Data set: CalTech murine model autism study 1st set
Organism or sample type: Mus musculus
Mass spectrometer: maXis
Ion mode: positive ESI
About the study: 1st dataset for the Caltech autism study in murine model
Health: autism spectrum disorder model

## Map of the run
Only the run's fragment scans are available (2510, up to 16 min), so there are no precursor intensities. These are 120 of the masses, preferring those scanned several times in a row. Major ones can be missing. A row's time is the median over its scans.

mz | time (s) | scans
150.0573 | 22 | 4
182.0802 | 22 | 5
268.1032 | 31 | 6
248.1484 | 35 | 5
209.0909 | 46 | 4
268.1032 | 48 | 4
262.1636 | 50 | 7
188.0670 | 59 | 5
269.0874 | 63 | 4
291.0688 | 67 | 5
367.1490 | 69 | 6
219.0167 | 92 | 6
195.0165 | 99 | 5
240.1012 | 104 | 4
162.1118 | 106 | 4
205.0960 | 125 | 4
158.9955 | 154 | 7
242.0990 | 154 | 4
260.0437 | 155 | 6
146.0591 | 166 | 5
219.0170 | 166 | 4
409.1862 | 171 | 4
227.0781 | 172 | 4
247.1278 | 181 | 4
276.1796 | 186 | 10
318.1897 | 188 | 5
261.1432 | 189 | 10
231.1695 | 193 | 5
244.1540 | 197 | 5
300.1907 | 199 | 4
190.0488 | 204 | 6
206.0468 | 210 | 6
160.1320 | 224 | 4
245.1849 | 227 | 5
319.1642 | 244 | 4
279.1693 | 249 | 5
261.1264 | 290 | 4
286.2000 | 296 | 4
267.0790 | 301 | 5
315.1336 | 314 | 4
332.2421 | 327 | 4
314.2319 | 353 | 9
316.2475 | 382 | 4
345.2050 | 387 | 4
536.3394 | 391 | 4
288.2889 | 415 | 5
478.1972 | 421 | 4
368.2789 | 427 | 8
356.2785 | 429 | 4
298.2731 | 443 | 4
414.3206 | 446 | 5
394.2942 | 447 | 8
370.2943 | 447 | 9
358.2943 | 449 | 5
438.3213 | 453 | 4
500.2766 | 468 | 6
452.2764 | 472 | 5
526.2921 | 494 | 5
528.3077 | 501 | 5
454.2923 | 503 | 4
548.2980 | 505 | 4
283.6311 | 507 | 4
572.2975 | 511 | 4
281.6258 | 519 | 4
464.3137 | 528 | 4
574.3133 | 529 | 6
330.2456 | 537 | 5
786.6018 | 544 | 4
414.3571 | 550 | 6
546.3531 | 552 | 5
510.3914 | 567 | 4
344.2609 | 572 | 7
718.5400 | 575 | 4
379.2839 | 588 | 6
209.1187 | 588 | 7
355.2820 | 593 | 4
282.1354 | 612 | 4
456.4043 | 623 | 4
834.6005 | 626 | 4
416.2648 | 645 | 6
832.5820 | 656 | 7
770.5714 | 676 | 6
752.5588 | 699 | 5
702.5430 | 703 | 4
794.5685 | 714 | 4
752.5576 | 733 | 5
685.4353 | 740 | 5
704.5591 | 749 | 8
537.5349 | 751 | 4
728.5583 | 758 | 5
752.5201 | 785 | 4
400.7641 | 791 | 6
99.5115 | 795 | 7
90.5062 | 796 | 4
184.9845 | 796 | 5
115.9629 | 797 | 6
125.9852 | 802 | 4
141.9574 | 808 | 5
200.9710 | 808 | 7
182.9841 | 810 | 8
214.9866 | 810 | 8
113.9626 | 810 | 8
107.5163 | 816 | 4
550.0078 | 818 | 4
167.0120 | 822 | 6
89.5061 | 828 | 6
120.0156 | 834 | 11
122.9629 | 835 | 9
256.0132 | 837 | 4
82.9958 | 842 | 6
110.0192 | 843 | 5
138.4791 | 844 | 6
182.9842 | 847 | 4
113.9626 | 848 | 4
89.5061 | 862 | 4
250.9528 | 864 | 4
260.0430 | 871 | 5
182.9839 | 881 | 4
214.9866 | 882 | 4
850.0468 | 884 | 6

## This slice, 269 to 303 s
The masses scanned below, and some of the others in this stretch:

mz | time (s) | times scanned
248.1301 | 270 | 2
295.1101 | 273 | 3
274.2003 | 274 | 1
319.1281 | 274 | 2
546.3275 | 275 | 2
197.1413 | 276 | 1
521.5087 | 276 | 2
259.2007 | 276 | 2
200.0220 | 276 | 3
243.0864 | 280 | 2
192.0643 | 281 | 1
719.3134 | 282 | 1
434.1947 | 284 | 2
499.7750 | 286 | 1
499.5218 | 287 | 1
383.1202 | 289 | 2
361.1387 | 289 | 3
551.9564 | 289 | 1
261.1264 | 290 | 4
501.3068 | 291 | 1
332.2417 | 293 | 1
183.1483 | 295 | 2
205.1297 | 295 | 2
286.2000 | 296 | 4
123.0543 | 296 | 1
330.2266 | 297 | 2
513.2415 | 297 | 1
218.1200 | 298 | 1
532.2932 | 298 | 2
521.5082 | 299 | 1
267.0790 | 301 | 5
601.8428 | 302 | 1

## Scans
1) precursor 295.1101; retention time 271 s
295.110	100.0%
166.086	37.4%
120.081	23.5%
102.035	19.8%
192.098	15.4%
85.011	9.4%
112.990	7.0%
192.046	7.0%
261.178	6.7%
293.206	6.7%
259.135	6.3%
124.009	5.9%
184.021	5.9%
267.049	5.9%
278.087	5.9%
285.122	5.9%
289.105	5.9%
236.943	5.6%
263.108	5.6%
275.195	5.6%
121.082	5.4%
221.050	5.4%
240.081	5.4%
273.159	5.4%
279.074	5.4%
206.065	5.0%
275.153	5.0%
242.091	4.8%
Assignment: Ion formula probably C14H19N2O3S+.

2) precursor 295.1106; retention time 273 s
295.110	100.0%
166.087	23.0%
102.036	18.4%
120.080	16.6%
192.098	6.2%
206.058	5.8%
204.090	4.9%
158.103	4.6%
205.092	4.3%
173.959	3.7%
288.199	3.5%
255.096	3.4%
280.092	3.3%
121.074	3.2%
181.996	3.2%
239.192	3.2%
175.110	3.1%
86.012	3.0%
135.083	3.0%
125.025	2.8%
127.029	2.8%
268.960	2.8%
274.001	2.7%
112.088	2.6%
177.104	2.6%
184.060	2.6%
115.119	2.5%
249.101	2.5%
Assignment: Ion formula probably C14H19N2O3S+. Estimated probability 0.57. Likely class: Carboxylic acids and derivatives.
Annotated peaks: 295.110 precursor; 175.110 C12H15O+; 166.087 C9H12NO2+; 135.083 C6H15OS+; 121.074 C7H9N2+; 120.080 C8H10N+; 102.036 C4H8NS+

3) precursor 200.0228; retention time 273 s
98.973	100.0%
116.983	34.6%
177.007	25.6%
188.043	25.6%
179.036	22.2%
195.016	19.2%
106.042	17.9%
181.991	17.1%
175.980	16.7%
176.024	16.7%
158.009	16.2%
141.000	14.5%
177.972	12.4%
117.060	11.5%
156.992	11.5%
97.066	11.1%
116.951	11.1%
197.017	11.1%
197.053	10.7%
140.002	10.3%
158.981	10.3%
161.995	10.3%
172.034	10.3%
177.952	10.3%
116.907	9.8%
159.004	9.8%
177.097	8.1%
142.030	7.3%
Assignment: Reads as calcium adduct ion (CaC6H10NO4+). This scan alone may not settle the call. Estimated probability 0.95.

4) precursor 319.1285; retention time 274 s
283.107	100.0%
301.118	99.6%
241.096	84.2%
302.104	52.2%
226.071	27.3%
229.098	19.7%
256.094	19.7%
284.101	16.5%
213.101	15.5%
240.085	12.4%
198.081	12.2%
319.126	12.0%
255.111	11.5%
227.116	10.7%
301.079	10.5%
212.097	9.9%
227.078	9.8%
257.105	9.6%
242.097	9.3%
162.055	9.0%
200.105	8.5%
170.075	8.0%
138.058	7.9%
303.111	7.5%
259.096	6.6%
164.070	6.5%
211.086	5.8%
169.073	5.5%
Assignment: Likely formula C16H18N2O5 ([M+H]+, ion C16H19N2O5+). Estimated probability 0.83.
Annotated peaks: 319.126 precursor; 301.118 C16H17N2O4+ loss of H2O; 283.107 C16H15N2O3+ loss of 2 H2O; 259.096 C15H15O4+ loss of CH4N2O; 256.094 C15H14NO3+ loss of CH5NO2; 255.111 C15H15N2O2+ loss of CH2O2 + H2O; 241.096 C14H13N2O2+ loss of C2H6O3; 240.085 C11H14NO5+ loss of C5H5N; 227.116 C14H15N2O+ loss of C2H4O4; 226.071 C10H12NO5+ loss of C6H7N; 213.101 C13H13N2O+; 211.086 C13H11N2O+; 200.105 C13H14NO+; 164.070 C9H10NO2+; 162.055 C9H8NO2+

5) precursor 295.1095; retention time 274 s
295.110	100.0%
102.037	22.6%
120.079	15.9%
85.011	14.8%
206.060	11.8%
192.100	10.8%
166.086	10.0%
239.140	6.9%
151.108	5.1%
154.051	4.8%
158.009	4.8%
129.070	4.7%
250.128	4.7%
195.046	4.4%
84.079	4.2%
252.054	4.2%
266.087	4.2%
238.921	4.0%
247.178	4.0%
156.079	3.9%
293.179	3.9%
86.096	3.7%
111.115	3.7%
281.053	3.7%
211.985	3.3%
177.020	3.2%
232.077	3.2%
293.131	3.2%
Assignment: Likely formula C14H18N2O3S ([M+H]+, ion C14H19N2O3S+). This scan alone may not settle the call. Estimated probability 0.71.
Annotated peaks: 295.110 precursor; 232.077 C13H14NOS+ loss of CH5NO2; 195.046 C10H11O2S+; 192.100 C11H14NO2+; 166.086 C9H12NO2+; 156.079 C11H10N+; 129.070 C10H9+; 120.079 C8H10N+; 111.115 C8H15+; 102.037 C4H8NS+; 86.096 C5H12N+; 85.011 C4H5S+

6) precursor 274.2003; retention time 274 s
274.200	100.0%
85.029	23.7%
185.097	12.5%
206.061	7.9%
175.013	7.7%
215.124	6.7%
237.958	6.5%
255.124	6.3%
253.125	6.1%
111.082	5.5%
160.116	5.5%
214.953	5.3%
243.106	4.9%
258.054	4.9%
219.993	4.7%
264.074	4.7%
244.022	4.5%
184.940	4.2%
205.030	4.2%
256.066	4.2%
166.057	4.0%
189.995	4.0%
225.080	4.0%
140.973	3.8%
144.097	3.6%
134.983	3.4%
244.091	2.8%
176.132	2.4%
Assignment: Ion formula probably C14H28NO4+.

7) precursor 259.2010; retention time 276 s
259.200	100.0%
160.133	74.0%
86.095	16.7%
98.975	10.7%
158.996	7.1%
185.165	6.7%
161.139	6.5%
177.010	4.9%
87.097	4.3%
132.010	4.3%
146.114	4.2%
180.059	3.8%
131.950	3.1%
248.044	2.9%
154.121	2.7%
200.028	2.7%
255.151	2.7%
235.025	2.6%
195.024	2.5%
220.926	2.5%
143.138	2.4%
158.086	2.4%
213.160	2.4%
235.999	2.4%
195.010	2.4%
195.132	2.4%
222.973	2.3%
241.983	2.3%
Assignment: Ion formula probably C13H27N2O3+. Estimated probability 0.59.
Annotated peaks: 259.200 precursor; 185.165 C10H21N2O+ loss of C3H6O2; 160.133 C8H18NO2+ loss of C5H9NO; 86.095 C5H12N+

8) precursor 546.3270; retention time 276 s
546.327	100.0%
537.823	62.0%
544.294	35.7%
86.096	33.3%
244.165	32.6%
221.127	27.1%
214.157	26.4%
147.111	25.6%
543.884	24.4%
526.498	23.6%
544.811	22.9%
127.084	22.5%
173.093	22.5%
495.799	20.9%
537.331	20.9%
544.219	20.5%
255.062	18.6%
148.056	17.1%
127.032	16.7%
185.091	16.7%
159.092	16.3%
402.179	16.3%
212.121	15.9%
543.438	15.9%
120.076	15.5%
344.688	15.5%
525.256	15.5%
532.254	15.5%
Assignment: By mass alone: 147.111 C6H15N2O2+, 86.096 C5H12N+. Often a marker: 86.096 (leucine or isoleucine immonium); isomers are possible. No confident formula. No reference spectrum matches.

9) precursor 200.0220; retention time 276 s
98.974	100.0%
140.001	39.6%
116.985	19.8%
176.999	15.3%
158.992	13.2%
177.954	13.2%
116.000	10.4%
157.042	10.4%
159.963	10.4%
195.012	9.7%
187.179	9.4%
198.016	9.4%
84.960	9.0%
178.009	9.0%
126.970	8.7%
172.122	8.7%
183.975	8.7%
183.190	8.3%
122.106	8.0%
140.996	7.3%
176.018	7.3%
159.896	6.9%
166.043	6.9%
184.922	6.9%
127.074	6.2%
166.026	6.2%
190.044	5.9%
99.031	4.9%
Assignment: Reads as calcium adduct ion (CaC6H10NO4+). This scan alone may not settle the call. Estimated probability 0.95.

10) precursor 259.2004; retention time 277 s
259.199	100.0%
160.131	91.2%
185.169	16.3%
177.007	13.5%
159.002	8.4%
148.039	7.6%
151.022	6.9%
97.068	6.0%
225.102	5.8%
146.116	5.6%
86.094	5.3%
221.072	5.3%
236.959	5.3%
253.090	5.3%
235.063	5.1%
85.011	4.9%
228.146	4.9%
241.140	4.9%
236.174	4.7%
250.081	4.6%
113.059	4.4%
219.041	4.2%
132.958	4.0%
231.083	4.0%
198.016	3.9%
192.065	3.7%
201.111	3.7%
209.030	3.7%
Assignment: Likely formula C13H26N2O3 ([M+H]+, ion C13H27N2O3+). This scan alone may not settle the call. Estimated probability 0.74.
Annotated peaks: 259.199 precursor; 160.131 C8H18NO2+ loss of C5H9NO; 146.116 C7H16NO2+; 113.059 C6H9O2+

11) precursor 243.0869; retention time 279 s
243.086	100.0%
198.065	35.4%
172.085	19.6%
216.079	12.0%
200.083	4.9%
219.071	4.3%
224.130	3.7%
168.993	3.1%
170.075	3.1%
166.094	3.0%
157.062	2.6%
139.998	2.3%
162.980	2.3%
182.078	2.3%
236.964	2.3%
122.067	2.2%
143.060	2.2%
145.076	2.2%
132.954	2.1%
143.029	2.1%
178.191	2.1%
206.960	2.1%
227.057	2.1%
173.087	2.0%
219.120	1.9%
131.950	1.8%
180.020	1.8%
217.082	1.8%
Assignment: Likely lumichrome, Cc1cc2nc3[nH]c(=O)[nH]c(=O)c3nc2cc1C (C12H10N4O2, [M+H]+). Estimated probability 0.83. Likely class: Pteridines and derivatives. This scan alone may not settle the call.
Possible structures for C12H10N4O2 [M+H]+ (probability): lumichrome, Cc1cc2nc3[nH]c(=O)[nH]c(=O)c3nc2cc1C, p=0.83; not listed, p=0.17
Annotated peaks: 243.086 precursor; 198.065 C11H8N3O+ loss of CH3NO; 172.085 C10H10N3+ loss of C2HNO2; 145.076 C9H9N2+ loss of C3H2N2O2; 143.060 C9H7N2+

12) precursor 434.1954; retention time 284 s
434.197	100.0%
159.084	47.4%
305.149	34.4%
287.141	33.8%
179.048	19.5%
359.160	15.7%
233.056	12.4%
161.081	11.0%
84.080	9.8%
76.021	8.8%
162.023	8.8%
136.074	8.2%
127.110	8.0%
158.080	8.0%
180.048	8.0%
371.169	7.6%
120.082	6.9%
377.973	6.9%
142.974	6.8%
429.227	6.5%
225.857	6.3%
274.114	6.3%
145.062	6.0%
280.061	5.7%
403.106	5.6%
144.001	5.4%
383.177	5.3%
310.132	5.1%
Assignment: Likely formula C18H31N3O7S ([M+H]+, ion C18H32N3O7S+). Estimated probability 0.89. Likely class: Carboxylic acids and derivatives. This scan alone may not settle the call.
Possible structures for C18H31N3O7S [M+H]+ (probability): CCCCCC(=O)CCSCC(NC(=O)CCC(N)C(=O)O)C(=O)NCC(=O)O (in silico), p=0.15; not listed, p=0.85
Annotated peaks: 434.197 precursor; 383.177 C18H27N2O7+; 359.160 C16H27N2O5S+ loss of C2H5NO2; 310.132 C12H24NO6S+; 287.141 C13H23N2O3S+; 233.056 C8H13N2O4S+; 180.048 C9H10NOS+; 161.081 C7H13O4+; 159.084 C8H15OS+; 158.080 C7H12NO3+; 136.074 C8H10NO+; 127.110 C8H15O+; 120.082 C5H14NS+; 84.080 C5H10N+; 76.021 C2H6NS+

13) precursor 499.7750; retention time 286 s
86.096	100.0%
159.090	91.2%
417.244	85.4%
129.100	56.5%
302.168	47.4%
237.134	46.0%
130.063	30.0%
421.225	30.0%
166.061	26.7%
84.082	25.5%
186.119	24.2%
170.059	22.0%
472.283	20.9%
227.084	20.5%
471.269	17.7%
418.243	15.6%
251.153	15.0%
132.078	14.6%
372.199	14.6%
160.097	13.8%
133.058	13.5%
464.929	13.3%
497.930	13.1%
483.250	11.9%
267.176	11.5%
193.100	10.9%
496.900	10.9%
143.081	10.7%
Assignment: By mass alone: 159.090 C10H11N2+, 86.096 C5H12N+. Often a marker: 159.090 (tryptophan immonium), 86.096 (leucine or isoleucine immonium); isomers are possible. No confident formula. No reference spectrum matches.

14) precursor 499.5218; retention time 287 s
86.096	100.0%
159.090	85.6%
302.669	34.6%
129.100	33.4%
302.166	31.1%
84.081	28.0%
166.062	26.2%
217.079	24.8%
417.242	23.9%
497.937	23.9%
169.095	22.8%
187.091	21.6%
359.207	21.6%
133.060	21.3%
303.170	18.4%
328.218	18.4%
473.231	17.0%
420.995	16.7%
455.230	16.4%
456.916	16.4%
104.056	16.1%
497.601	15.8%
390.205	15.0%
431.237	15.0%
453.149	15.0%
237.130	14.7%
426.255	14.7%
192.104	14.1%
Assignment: By mass alone: 86.096 C5H12N+, 84.081 C5H10N+. Often a marker: 86.096 (leucine or isoleucine immonium), 84.081 (lysine or pipecolate immonium); isomers are possible. No confident formula. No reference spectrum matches.

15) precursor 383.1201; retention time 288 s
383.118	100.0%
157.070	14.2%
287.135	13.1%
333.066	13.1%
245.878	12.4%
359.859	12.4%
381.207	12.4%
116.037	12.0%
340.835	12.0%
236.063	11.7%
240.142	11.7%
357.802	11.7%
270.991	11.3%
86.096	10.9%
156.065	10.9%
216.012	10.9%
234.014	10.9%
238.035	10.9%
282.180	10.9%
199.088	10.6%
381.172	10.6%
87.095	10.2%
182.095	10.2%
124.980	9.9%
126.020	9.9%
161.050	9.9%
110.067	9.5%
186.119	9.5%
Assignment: Ion formula probably C18H20N2NaO6+. Another ion of the same compound would help confirm this.

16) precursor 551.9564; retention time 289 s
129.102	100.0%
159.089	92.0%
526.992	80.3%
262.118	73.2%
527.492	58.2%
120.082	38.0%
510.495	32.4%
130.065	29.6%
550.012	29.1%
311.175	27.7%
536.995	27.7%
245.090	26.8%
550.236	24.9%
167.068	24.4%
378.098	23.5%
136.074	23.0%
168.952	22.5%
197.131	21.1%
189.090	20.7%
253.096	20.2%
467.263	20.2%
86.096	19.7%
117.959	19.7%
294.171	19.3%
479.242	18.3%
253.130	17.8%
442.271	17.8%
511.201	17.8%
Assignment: By mass alone: 130.065 C9H8N+, 86.096 C5H12N+. Often a marker: 130.065 (indole methylene), 86.096 (leucine or isoleucine immonium); isomers are possible. No confident formula. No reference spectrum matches.

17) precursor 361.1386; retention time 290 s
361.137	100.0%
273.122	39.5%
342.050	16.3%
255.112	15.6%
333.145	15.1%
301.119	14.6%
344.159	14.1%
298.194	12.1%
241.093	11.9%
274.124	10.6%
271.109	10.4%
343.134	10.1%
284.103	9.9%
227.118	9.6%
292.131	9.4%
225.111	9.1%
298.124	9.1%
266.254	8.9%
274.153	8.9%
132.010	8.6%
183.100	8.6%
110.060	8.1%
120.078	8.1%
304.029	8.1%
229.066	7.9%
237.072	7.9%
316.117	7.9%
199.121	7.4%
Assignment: Ion formula probably C18H21N2O6+. This scan alone may not settle the call.

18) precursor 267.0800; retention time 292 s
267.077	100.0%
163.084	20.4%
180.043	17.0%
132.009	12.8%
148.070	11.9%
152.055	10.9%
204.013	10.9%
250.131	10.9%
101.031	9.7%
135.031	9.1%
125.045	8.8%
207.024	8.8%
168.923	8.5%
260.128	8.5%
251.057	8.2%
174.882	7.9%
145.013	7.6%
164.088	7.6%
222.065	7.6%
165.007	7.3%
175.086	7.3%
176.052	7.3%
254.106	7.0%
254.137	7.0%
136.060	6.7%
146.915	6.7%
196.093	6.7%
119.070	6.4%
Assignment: Ion formula probably C12H15N2O3S+. This scan alone may not settle the call.

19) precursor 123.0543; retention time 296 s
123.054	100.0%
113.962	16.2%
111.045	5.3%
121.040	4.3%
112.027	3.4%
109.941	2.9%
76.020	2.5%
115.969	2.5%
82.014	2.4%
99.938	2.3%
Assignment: Ion formula probably C6H7N2O+. This scan alone may not settle the call.

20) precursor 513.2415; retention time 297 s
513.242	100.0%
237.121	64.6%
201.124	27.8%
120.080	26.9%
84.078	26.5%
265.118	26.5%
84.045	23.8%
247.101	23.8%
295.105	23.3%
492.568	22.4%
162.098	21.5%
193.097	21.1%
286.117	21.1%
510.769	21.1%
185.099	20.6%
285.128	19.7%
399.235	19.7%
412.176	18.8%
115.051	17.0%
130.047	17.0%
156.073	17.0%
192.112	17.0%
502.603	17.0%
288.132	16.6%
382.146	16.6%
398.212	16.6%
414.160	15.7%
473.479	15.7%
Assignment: By mass alone: 84.045 C4H6NO+. Often a marker: 84.045 (glutamate or glutamine fragment); isomers are possible. No confident formula. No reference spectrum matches.

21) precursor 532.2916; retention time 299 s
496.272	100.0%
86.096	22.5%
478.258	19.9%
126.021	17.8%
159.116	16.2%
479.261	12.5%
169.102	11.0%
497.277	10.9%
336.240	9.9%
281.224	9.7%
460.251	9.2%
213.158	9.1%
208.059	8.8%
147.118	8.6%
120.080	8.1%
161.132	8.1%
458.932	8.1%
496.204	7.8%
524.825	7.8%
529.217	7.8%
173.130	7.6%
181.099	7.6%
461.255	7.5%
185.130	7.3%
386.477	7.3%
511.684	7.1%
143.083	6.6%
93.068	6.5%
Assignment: Ion formula probably C26H46NO8S+. This scan alone may not settle the call. Estimated probability 0.79.
Possible structures for C26H45NO8S [M+H]+ (probability): CCC12CCC(O)CC1C(O)C(O)C1C3CCC(C(C)CCC(=O)NCCS(=O)(=O)O)C3C(O)CC12, p=0.16; CC(CC(O)C(=O)NCCS(=O)(=O)O)C1CC(O)C2C3C(O)CC4CC(O)CCC4(C)C3CCC12C, p=0.09; CC(CCC(=O)NCCS(=O)(=O)O)C1CCC2C3C(O)CC4C(O)C(O)CCC4(C)C3CC(O)C12C, p=0.07; CC(CC(O)C(=O)NCCS(=O)(=O)O)C1CCC2C3C(O)CC4CC(O)CCC4(C)C3CC(O)C12C, p=0.04; not listed, p=0.64
Annotated peaks: 496.272 C26H42NO6S+ loss of 2 H2O; 479.261 C23H43O8S+ loss of C3H3N; 478.258 C26H40NO5S+ loss of 3 H2O; 461.255 C23H41O7S+ loss of C3H5NO; 460.251 C26H38NO4S+; 281.224 C21H29+; 208.059 C10H10NO4+; 185.130 C14H17+; 181.099 C14H13+; 161.132 C12H17+; 159.116 C12H15+; 126.021 C2H8NO3S+; 120.080 C8H10N+; 86.096 C5H12N+

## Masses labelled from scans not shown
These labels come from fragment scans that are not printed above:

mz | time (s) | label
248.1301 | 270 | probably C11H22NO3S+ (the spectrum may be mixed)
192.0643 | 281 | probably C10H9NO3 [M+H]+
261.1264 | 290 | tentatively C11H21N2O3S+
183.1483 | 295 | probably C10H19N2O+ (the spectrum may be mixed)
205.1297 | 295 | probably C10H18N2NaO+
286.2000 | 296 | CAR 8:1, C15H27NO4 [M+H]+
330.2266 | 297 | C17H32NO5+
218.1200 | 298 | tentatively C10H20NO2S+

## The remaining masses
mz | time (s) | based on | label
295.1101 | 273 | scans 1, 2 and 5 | probably C14H18N2O3S [M+H]+
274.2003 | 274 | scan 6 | tentatively C14H28NO4+
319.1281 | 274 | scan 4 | probably C16H18N2O5 [M+H]+
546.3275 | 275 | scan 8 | not assigned
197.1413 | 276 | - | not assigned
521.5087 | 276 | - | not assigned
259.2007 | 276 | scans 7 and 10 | probably C13H26N2O3 [M+H]+
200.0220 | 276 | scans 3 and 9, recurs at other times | probably a calcium adduct ion (perhaps background, or a peak's tail)
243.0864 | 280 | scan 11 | likely lumichrome, C12H10N4O2 [M+H]+
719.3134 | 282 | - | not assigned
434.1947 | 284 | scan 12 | probably C18H31N3O7S [M+H]+
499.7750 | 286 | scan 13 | not assigned
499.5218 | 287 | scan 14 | not assigned
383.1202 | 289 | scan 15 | tentatively C18H20N2NaO6+
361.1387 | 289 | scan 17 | tentatively C18H21N2O6+
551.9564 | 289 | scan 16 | not assigned
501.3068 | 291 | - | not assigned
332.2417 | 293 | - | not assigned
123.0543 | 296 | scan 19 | tentatively C6H7N2O+
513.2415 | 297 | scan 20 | not assigned
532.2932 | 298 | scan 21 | tentatively C26H46NO8S+
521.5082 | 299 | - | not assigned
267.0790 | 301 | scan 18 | tentatively C12H15N2O3S+
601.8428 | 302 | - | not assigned